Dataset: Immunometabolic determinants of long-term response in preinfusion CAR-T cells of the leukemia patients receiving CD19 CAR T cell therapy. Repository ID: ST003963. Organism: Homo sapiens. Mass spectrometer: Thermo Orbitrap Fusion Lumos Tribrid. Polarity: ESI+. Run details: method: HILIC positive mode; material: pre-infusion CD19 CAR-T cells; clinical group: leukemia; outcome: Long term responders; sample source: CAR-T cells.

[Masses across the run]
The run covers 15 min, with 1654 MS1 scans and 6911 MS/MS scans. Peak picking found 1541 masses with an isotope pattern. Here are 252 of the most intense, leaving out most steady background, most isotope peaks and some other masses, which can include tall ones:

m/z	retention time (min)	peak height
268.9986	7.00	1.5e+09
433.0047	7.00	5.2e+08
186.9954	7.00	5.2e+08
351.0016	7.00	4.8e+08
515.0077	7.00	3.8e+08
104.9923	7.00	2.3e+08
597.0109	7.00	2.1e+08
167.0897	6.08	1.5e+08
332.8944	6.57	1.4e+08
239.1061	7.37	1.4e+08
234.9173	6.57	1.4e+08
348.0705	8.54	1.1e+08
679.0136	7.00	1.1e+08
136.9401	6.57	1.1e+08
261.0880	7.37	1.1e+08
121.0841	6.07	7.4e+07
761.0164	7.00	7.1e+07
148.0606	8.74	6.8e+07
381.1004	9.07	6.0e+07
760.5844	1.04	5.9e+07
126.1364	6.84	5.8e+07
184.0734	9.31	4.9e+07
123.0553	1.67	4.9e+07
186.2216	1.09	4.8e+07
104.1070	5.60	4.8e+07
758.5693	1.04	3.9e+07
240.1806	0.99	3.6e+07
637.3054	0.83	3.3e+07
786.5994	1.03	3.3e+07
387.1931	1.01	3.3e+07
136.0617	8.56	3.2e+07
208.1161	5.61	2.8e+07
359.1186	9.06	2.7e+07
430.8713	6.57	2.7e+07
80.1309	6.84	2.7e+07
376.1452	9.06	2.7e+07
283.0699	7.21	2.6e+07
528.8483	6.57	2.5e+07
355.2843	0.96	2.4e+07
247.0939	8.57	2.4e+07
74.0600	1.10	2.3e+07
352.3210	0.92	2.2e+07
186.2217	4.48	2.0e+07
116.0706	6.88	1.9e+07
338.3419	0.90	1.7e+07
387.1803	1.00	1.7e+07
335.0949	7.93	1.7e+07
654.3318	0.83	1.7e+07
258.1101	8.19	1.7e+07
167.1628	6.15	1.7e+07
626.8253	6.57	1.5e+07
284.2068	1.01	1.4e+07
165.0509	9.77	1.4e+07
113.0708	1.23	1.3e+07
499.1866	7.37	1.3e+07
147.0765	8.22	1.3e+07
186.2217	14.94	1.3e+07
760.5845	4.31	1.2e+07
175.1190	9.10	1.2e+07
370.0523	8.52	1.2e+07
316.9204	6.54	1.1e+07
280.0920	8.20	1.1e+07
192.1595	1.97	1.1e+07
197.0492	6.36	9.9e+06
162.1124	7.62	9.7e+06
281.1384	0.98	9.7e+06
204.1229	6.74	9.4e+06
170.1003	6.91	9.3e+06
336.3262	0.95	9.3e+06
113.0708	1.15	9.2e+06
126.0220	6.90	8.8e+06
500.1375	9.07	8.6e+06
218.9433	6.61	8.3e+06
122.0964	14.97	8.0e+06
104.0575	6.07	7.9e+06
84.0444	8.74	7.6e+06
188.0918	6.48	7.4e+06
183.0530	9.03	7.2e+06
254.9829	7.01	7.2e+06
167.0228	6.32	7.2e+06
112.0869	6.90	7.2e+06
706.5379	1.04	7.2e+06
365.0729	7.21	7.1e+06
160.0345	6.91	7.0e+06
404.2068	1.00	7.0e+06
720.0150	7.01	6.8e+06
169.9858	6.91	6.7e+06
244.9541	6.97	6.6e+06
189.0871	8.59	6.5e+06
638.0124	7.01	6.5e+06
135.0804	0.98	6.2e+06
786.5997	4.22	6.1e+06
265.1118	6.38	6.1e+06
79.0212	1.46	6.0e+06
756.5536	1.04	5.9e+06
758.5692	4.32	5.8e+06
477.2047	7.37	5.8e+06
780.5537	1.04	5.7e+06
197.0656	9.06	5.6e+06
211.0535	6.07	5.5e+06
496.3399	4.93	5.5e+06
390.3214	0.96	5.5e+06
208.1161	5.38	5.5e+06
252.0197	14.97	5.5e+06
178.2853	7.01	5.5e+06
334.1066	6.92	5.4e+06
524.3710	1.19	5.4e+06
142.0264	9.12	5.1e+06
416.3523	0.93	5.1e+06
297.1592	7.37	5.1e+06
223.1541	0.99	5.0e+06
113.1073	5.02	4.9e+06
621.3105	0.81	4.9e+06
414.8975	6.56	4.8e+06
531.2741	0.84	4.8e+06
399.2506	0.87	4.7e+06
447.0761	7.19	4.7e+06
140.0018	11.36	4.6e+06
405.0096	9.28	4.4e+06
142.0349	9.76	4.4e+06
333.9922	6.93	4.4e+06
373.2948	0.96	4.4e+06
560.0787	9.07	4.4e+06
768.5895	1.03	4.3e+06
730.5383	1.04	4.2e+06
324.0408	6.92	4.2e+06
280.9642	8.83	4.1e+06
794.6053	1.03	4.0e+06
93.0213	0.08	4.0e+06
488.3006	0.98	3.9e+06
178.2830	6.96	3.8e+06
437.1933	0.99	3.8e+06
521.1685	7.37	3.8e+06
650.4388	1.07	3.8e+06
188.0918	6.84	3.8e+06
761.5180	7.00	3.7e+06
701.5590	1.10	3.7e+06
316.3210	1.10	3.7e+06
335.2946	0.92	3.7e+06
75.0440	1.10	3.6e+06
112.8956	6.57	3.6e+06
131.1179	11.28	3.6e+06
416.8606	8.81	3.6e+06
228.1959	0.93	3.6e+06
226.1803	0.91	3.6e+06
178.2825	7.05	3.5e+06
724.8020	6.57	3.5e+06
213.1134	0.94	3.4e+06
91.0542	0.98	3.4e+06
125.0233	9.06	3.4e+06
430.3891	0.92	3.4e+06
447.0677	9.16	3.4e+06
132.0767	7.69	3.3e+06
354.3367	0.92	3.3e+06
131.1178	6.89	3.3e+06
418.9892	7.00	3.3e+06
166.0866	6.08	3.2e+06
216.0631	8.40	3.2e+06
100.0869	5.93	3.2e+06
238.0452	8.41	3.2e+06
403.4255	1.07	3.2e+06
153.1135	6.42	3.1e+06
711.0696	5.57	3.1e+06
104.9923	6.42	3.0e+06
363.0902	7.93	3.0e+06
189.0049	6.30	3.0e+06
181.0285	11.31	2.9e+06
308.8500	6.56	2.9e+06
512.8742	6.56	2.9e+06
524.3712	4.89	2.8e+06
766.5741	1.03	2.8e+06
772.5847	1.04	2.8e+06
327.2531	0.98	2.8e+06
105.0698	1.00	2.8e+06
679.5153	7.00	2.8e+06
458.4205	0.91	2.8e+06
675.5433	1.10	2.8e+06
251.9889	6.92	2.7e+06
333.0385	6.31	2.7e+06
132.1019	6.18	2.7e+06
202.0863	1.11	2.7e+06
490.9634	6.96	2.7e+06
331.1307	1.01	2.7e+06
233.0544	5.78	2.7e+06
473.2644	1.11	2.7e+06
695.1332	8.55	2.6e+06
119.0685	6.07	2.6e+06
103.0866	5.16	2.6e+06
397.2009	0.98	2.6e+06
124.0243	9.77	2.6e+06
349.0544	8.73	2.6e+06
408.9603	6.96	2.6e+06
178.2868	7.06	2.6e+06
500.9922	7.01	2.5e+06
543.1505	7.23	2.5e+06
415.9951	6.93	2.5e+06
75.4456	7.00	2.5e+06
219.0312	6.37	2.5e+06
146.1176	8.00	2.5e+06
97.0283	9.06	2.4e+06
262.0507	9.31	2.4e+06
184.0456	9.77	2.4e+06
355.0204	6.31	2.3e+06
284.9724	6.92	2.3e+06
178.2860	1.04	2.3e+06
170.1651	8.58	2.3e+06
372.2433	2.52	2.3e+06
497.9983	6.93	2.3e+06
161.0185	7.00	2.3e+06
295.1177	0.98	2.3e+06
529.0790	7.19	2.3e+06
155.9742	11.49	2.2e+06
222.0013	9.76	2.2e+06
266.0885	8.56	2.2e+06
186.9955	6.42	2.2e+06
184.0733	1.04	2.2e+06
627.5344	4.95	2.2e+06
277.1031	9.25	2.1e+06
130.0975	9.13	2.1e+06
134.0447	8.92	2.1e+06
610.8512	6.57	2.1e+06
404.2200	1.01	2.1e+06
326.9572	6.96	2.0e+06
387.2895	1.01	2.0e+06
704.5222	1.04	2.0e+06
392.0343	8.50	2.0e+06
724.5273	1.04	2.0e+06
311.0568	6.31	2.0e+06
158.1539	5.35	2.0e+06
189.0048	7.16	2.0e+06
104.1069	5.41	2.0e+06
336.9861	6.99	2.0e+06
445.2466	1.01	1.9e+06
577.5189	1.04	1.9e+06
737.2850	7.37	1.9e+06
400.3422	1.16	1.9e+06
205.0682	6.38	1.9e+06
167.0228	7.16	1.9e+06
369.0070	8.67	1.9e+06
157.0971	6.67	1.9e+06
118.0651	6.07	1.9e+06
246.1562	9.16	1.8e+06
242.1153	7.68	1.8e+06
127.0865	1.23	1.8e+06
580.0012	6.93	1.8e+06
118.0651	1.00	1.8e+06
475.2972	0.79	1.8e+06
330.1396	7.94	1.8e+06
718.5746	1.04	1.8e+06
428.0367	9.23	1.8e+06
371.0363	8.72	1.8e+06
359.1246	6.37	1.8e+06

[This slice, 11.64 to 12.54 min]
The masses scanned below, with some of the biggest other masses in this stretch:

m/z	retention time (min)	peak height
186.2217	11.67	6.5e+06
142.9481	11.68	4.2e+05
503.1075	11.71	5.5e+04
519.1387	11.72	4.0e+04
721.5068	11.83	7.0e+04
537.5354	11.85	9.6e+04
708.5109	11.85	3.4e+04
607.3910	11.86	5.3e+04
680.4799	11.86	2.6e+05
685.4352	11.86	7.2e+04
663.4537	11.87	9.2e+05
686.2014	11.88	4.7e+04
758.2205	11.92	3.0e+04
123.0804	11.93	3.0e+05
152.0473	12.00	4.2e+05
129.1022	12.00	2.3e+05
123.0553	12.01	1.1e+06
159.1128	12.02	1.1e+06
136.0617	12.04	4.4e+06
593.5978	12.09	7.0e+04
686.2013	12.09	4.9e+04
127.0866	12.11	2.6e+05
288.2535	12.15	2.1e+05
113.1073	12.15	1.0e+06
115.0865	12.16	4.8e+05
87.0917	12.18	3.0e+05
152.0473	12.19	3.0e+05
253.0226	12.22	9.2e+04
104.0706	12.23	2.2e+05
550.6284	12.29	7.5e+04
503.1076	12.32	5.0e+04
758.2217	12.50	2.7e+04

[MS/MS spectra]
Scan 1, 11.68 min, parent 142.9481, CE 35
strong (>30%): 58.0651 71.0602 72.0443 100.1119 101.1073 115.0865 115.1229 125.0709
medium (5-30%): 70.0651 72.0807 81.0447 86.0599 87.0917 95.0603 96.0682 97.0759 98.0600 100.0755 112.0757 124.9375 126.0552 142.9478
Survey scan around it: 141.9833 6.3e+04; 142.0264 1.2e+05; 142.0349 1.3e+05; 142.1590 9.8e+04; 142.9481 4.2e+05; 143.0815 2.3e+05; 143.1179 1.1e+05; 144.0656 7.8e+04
Mass differences fit H2O to 124.9375. No formula scored well. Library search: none.

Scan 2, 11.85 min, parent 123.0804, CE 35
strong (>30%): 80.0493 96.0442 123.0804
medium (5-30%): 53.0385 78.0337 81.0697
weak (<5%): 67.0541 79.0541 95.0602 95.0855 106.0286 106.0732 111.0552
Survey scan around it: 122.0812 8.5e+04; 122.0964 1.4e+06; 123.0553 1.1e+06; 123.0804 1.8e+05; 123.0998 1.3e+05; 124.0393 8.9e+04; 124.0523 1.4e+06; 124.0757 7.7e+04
Best ion formula, uncertain: C8H11O+. This scan alone may not settle the call. The spectrum may be mixed.

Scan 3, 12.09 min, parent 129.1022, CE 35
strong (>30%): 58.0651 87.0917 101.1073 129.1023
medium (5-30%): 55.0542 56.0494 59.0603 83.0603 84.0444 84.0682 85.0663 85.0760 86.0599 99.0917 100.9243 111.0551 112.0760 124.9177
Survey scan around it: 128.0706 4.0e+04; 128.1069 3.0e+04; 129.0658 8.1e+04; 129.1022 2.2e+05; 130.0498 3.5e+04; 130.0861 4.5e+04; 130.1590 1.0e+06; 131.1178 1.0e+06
Ion C6H13N2O+, likely [M+H]+ of C6H12N2O; structure open. (p = 0.97).
Fragment ions:
- 55.0542 C4H7+ (loss of C2H6N2O)
- 56.0494 C3H6N+ (loss of C3H7NO)
- 58.0651 C3H8N+ (loss of C3H5NO)
- 59.0603 C2H7N2+ (loss of C4H6O)
- 83.0603 C4H7N2+ (loss of C2H6O)
- 84.0444 C4H6NO+ (loss of C2H7N)
- 85.0760 C4H9N2+ (loss of C2H4O)
- 86.0599 C4H8NO+ (loss of C2H5N)
- 87.0917 C4H11N2+ (loss of C2H2O)
- 99.0917 C5H11N2+ (loss of CH2O)
- 101.1073 C5H13N2+ (loss of CO)
- 112.0760 C6H10NO+ (loss of NH3)
- 129.1023 C6H13N2O+ precursor
Structure candidates for C6H12N2O [M+H]+, most likely first:
- 0.35 4-methylpiperazine-1-carbaldehyde, CN1CCN(C=O)CC1
- 0.04 1-Acetylpiperazine, CC(=O)N1CCNCC1
- 0.61 something else

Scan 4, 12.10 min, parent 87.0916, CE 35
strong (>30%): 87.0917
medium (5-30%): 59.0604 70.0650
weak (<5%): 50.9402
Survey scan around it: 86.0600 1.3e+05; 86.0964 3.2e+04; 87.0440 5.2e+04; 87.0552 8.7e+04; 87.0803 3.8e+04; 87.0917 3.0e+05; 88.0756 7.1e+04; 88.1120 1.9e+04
Ion C4H11N2+, likely [M+H]+ of C4H10N2; structure open. (p = 0.98).
Fragment ions:
- 59.0604 C2H7N2+ (loss of C2H4)
- 70.0650 C4H8N+ (loss of NH3)
- 87.0917 C4H11N2+ precursor
Structure candidates for C4H10N2 [M+H]+, most likely first:
- 0.21 Piperazine, C1CNCCN1
- 0.79 something else

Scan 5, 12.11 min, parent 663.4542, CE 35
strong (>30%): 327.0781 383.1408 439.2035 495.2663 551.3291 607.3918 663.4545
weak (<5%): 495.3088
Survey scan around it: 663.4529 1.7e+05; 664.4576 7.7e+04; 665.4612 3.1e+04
Tentative: Tris(2,4-di-tert-butylphenyl)phosphate (C42H63O4P, [M+H]+), CC(C)(C)c1ccc(OP(=O)(Oc2ccc(C(C)(C)C)cc2C(C)(C)C)Oc2ccc(C(C)(C)C)cc2C(C)(C)C)c(C(C)(C)C)c1, or a close isomer.
Fragment ions:
- 383.1408 C22H24O4P+
- 439.2035 C26H32O4P+
- 495.2663 C30H40O4P+
- 551.3291 C34H48O4P+
- 607.3918 C38H56O4P+ (loss of C4H8)
- 663.4545 C42H64O4P+ precursor

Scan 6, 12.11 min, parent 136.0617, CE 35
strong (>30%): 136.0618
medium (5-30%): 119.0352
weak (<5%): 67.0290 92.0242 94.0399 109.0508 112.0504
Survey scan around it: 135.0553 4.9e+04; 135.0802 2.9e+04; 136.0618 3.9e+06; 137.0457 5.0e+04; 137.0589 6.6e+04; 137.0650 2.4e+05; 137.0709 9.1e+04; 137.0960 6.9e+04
Adenine, C5H5N5, [M+H]+, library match (level 2). SMILES Nc1ncnc2[nH]cnc12 A positional isomer or stereoisomer could give the same spectrum.
Fragment ions:
- 67.0290 C3H3N2+ (loss of C2H3N3)
- 92.0242 C4H2N3+ (loss of CH4N2)
- 94.0399 C4H4N3+ (loss of CH2N2)
- 109.0508 C4H5N4+ (loss of HCN)
- 119.0352 C5H3N4+ (loss of NH3)
- 136.0618 C5H6N5+ precursor

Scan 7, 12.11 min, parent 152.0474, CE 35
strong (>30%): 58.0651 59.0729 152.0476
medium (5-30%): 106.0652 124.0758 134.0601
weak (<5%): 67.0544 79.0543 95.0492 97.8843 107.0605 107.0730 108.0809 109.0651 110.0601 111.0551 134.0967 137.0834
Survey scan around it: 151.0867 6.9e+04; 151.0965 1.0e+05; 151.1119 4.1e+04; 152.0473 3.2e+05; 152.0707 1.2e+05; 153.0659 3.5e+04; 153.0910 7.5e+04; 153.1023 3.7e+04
Composition C6H11KNO+; not identified further. Another ion of the same compound would help confirm this. (p = 0.98).
Fragment ions:
- 58.0651 C3H8N+ (loss of C3H3KO)
- 79.0543 C6H7+
- 95.0492 C6H7O+
- 152.0476 C6H11KNO+ precursor

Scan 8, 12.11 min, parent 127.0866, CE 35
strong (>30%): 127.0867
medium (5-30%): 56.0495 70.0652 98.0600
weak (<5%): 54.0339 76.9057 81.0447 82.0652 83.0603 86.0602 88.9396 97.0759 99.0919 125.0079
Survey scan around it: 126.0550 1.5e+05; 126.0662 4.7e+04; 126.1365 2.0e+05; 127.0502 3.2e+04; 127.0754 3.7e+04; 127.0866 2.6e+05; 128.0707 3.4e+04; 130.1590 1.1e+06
Composition C6H11N2O+; not identified further. (p = 1.00).
Fragment ions:
- 54.0339 C3H4N+ (loss of C3H7NO)
- 56.0495 C3H6N+ (loss of C3H5NO)
- 70.0652 C4H8N+ (loss of C2H3NO)
- 81.0447 C4H5N2+ (loss of C2H6O)
- 82.0652 C5H8N+ (loss of CH3NO)
- 83.0603 C4H7N2+ (loss of C2H4O)
- 86.0602 C4H8NO+ (loss of C2H3N)
- 97.0759 C5H9N2+ (loss of CH2O)
- 98.0600 C5H8NO+ (loss of CH3N)
- 99.0919 C5H11N2+ (loss of CO)
- 127.0867 C6H11N2O+ precursor

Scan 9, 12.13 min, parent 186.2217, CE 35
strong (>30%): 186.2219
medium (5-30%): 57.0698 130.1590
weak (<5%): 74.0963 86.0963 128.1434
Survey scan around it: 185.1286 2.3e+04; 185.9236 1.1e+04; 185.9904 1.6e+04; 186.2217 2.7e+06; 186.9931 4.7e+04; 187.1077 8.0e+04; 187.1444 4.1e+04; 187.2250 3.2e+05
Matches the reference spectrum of Tributylamine. Formula C12H27N, ion [M+H]+, structure CCCCN(CCCC)CCCC.
Fragment ions:
- 57.0698 C4H9+ (*CCCC)
- 74.0963 C4H12N+
- 86.0963 C5H12N+
- 128.1434 C8H18N+ (*N(CCCC)CCCC)
- 130.1590 C8H20N+ (*N(CCCC)CCCC)
- 186.2219 C12H28N+ precursor

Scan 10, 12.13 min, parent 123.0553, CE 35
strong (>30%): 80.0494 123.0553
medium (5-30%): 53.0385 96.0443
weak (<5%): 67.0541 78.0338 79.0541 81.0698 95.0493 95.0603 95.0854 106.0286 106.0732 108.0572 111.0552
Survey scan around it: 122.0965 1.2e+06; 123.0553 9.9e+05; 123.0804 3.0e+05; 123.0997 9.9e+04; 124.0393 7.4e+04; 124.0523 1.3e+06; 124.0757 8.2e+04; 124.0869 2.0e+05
[M+H]+, C6H6N2O, NC(=O)c1cccnc1, Nicotinamide [level 2] Could also be Isonicotinamide (NC(=O)c1ccncc1).
Fragment ions:
- 53.0385 C4H5+ (loss of C2H2N2O)
- 78.0338 C5H4N+ (loss of CH3NO)
- 80.0494 C5H6N+ (loss of HNCO)
- 96.0443 C5H6NO+ (loss of HCN)
- 106.0286 C6H4NO+ (loss of NH3)
- 123.0553 C6H7N2O+ precursor

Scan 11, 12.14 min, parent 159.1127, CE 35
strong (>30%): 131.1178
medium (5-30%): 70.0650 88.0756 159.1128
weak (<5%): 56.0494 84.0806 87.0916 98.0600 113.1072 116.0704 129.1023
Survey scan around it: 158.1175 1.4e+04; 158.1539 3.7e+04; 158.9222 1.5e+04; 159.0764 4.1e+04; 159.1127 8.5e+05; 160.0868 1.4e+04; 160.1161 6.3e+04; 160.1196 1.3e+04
Composition C7H15N2O2+; not identified further. (p = 1.00).
Fragment ions:
- 70.0650 C4H8N+ (loss of C3H7NO2)
- 88.0756 C4H10NO+ (loss of C3H5NO)
- 98.0600 C5H8NO+ (loss of C2H7NO)
- 131.1178 C6H15N2O+ (loss of CO)
- 159.1128 C7H15N2O2+ precursor

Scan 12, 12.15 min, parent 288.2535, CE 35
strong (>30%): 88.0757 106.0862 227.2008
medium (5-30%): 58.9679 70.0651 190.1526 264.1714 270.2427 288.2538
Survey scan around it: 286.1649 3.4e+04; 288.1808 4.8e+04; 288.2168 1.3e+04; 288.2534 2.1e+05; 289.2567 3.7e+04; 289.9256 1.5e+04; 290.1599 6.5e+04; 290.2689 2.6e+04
[M+H]+, C16H33NO3, CCCCCCCCCCCC(=O)N(CCO)CCO, Lauryl diethanolamide [level 2] Chain, branch and double-bond positions are not determined.
Fragment ions:
- 70.0651 C4H8N+
- 88.0757 C4H10NO+
- 106.0862 C4H12NO2+
- 227.2008 C14H27O2+ (loss of C2H7NO)
- 270.2427 C16H32NO2+ (loss of H2O)
- 288.2538 C16H34NO3+ precursor

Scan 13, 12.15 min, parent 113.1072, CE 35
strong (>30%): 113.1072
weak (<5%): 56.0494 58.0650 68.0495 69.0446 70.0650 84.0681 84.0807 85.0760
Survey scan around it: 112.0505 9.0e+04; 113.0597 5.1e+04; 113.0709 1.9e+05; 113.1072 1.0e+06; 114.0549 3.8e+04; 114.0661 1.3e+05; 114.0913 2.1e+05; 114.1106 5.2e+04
[M+H]+ of 1,4-Diazabicyclo[2.2.2]octane (C6H12N2); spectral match. C1CN2CCN1CC2 No standard was run, so an isomer is possible.
Fragment ions:
- 56.0494 C3H6N+ (loss of C3H7N)
- 58.0650 C3H8N+ (loss of C3H5N)
- 70.0650 C4H8N+ (loss of C2H5N)
- 84.0807 C5H10N+ (loss of CH3N)
- 113.1072 C6H13N2+ precursor

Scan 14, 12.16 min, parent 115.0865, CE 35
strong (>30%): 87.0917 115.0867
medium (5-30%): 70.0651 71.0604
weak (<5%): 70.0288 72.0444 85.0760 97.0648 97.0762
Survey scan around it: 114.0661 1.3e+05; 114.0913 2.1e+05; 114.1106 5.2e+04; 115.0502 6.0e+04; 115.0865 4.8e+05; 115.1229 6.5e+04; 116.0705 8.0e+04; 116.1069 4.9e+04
Composition C5H11N2O+; not identified further. (p = 1.00).
Fragment ions:
- 70.0651 C4H8N+ (loss of CH3NO)
- 71.0604 C3H7N2+ (loss of C2H4O)
- 87.0917 C4H11N2+ (loss of CO)
- 115.0867 C5H11N2O+ precursor

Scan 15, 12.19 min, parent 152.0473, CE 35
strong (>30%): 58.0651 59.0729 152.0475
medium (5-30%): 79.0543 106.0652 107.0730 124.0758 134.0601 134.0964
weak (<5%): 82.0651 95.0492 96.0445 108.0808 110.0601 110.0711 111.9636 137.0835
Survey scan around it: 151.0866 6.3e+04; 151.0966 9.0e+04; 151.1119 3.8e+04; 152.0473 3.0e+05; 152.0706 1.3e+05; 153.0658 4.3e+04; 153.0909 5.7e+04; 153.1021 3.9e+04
Composition C6H11KNO+; not identified further. Another ion of the same compound would help confirm this. (p = 0.98).
Fragment ions:
- 58.0651 C3H8N+ (loss of C3H3KO)
- 79.0543 C6H7+
- 152.0475 C6H11KNO+ precursor

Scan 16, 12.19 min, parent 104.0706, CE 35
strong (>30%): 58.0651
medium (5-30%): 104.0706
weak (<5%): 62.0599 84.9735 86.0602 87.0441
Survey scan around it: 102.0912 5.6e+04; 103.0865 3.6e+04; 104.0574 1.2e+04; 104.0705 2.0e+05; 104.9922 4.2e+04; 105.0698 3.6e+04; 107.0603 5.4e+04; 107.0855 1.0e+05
Ion C4H10NO2+, likely [M+H]+ of C4H9NO2; structure open. (p = 0.77).
Fragment ions:
- 58.0651 C3H8N+ (loss of CH2O2)
- 62.0599 C2H8NO+ (loss of C2H2O)
- 87.0441 C4H7O2+ (loss of NH3)
- 104.0706 C4H10NO2+ precursor
Structure candidates for C4H9NO2 [M+H]+, most likely first:
- 0.26 N-Ethylglycine, CCNCC(=O)O
- 0.05 Dimethylglycine, CN(C)CC(=O)O
- 0.69 something else

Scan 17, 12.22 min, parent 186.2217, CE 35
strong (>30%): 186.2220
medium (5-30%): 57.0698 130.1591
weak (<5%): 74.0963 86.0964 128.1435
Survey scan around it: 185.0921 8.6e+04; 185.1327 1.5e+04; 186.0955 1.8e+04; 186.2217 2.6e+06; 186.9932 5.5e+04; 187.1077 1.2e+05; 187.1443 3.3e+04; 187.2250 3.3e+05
Level 2: Tributylamine | C12H27N | [M+H]+ | CCCCN(CCCC)CCCC Stereochemistry is not determined.
Fragment ions:
- 57.0698 C4H9+ (*CCCC)
- 74.0963 C4H12N+
- 86.0964 C5H12N+
- 128.1435 C8H18N+ (*N(CCCC)CCCC)
- 130.1591 C8H20N+ (*N(CCCC)CCCC)
- 186.2220 C12H28N+ precursor

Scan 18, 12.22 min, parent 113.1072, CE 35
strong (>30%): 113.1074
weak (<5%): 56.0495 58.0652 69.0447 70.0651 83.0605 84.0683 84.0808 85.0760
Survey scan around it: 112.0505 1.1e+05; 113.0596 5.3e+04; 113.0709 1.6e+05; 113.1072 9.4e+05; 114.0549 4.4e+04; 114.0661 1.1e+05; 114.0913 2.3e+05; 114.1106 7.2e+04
[M+H]+ of 1,4-Diazabicyclo[2.2.2]octane (C6H12N2); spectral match. C1CN2CCN1CC2 A positional isomer or stereoisomer could give the same spectrum.
Fragment ions:
- 56.0495 C3H6N+ (loss of C3H7N)
- 58.0652 C3H8N+ (loss of C3H5N)
- 70.0651 C4H8N+ (loss of C2H5N)
- 84.0808 C5H10N+ (loss of CH3N)
- 113.1074 C6H13N2+ precursor

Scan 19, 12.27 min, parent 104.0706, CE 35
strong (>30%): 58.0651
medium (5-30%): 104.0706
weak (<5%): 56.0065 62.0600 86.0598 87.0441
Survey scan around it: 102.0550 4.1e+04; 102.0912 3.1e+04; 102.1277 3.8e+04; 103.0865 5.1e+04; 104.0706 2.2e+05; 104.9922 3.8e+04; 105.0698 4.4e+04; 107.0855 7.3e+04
Ion C4H10NO2+, likely [M+H]+ of C4H9NO2; structure open. (p = 0.77). Class: Carboxylic acids and derivatives.
Fragment ions:
- 58.0651 C3H8N+ (loss of CH2O2)
- 87.0441 C4H7O2+ (loss of NH3)
- 104.0706 C4H10NO2+ precursor
Structure candidates for C4H9NO2 [M+H]+, most likely first:
- 0.26 N-Ethylglycine, CCNCC(=O)O
- 0.07 Dimethylglycine, CN(C)CC(=O)O
- 0.04 3-amino-1-hydroxybutan-2-one, CC(N)C(=O)CO
- 0.63 something else

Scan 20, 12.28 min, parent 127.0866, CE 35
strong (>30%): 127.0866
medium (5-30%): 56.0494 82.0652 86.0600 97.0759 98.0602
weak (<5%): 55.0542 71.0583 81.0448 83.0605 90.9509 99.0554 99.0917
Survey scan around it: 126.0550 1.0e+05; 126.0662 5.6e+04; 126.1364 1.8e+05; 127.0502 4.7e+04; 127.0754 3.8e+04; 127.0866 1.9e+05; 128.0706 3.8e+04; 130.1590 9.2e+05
Composition C6H11N2O+; not identified further. (p = 1.00).
Fragment ions:
- 55.0542 C4H7+ (loss of C2H4N2O)
- 56.0494 C3H6N+ (loss of C3H5NO)
- 81.0448 C4H5N2+ (loss of C2H6O)
- 82.0652 C5H8N+ (loss of CH3NO)
- 83.0605 C4H7N2+ (loss of C2H4O)
- 86.0600 C4H8NO+ (loss of C2H3N)
- 97.0759 C5H9N2+ (loss of CH2O)
- 98.0602 C5H8NO+ (loss of CH3N)
- 99.0554 C4H7N2O+ (loss of C2H4)
- 99.0917 C5H11N2+ (loss of CO)
- 127.0866 C6H11N2O+ precursor

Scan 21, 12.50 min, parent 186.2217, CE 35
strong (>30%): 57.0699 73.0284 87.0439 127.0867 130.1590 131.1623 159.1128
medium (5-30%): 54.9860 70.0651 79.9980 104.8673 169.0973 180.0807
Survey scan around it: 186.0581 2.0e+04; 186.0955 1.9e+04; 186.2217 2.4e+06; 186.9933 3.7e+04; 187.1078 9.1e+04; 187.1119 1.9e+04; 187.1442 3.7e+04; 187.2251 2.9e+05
Composition C12H28N+; not identified further. Much of the strong signal is not assigned to this ion.

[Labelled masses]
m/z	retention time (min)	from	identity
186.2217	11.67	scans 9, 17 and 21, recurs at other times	putatively Tributylamine, C12H27N [M+H]+, usually a lab contaminant (perhaps background, or a peak's tail)
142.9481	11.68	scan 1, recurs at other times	not assigned (perhaps background, or a peak's tail)
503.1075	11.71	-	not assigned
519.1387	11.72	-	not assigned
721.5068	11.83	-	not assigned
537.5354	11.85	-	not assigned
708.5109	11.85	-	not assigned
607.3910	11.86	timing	probably an in-source fragment of the molecule that gives 663.4537 (tentatively Tris(2,4-di-tert-butylphenyl)phosphate or an isomer), usually a lab contaminant
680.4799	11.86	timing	probably [M+NH4]+ of the molecule that gives 663.4537 (tentatively Tris(2,4-di-tert-butylphenyl)phosphate or an isomer), usually a lab contaminant
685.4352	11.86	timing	probably [M+Na]+ of the molecule that gives 663.4537 (tentatively Tris(2,4-di-tert-butylphenyl)phosphate or an isomer), usually a lab contaminant
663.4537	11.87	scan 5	tentatively Tris(2,4-di-tert-butylphenyl)phosphate or an isomer, C42H63O4P [M+H]+, usually a lab contaminant
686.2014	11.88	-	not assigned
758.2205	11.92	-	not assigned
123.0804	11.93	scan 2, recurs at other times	tentatively C8H11O+ (the spectrum may be mixed) (perhaps background, or a peak's tail)
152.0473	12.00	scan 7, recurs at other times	probably C6H11KNO+ (perhaps background, or a peak's tail)
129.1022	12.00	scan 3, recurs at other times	probably C6H12N2O [M+H]+ (perhaps background, or a peak's tail)
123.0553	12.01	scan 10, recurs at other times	putatively Nicotinamide or an isomer, C6H6N2O [M+H]+ (perhaps background, or a peak's tail)
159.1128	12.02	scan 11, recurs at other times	C7H15N2O2+ (perhaps background, or a peak's tail)
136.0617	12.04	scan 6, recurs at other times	putatively Adenine, C5H5N5 [M+H]+ (perhaps background, or a peak's tail)
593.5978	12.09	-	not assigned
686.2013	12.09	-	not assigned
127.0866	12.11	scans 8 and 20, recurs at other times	C6H11N2O+ (perhaps background, or a peak's tail)
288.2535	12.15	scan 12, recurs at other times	putatively Lauryl diethanolamide or an isomer, C16H33NO3 [M+H]+, usually a lab contaminant (perhaps background, or a peak's tail)
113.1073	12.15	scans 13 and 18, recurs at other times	putatively 1,4-Diazabicyclo[2.2.2]octane, C6H12N2 [M+H]+, usually a lab contaminant (perhaps background, or a peak's tail)
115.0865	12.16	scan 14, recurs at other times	C5H11N2O+ (perhaps background, or a peak's tail)
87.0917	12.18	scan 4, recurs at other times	probably C4H10N2 [M+H]+ (perhaps background, or a peak's tail)
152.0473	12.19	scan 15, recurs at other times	probably C6H11KNO+ (perhaps background, or a peak's tail)
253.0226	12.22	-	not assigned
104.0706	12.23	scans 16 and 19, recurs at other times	probably C4H9NO2 [M+H]+ (perhaps background, or a peak's tail)
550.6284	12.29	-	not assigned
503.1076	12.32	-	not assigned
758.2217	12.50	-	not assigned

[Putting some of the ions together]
- At 11.87 min, 4 masses probably come from one molecule, tentatively Tris(2,4-di-tert-butylphenyl)phosphate or an isomer (C42H63O4P), usually a lab contaminant: 663.4537 [M+H]+, 685.4352 [M+Na]+, 680.4799 [M+NH4]+ and 607.3910 fragment.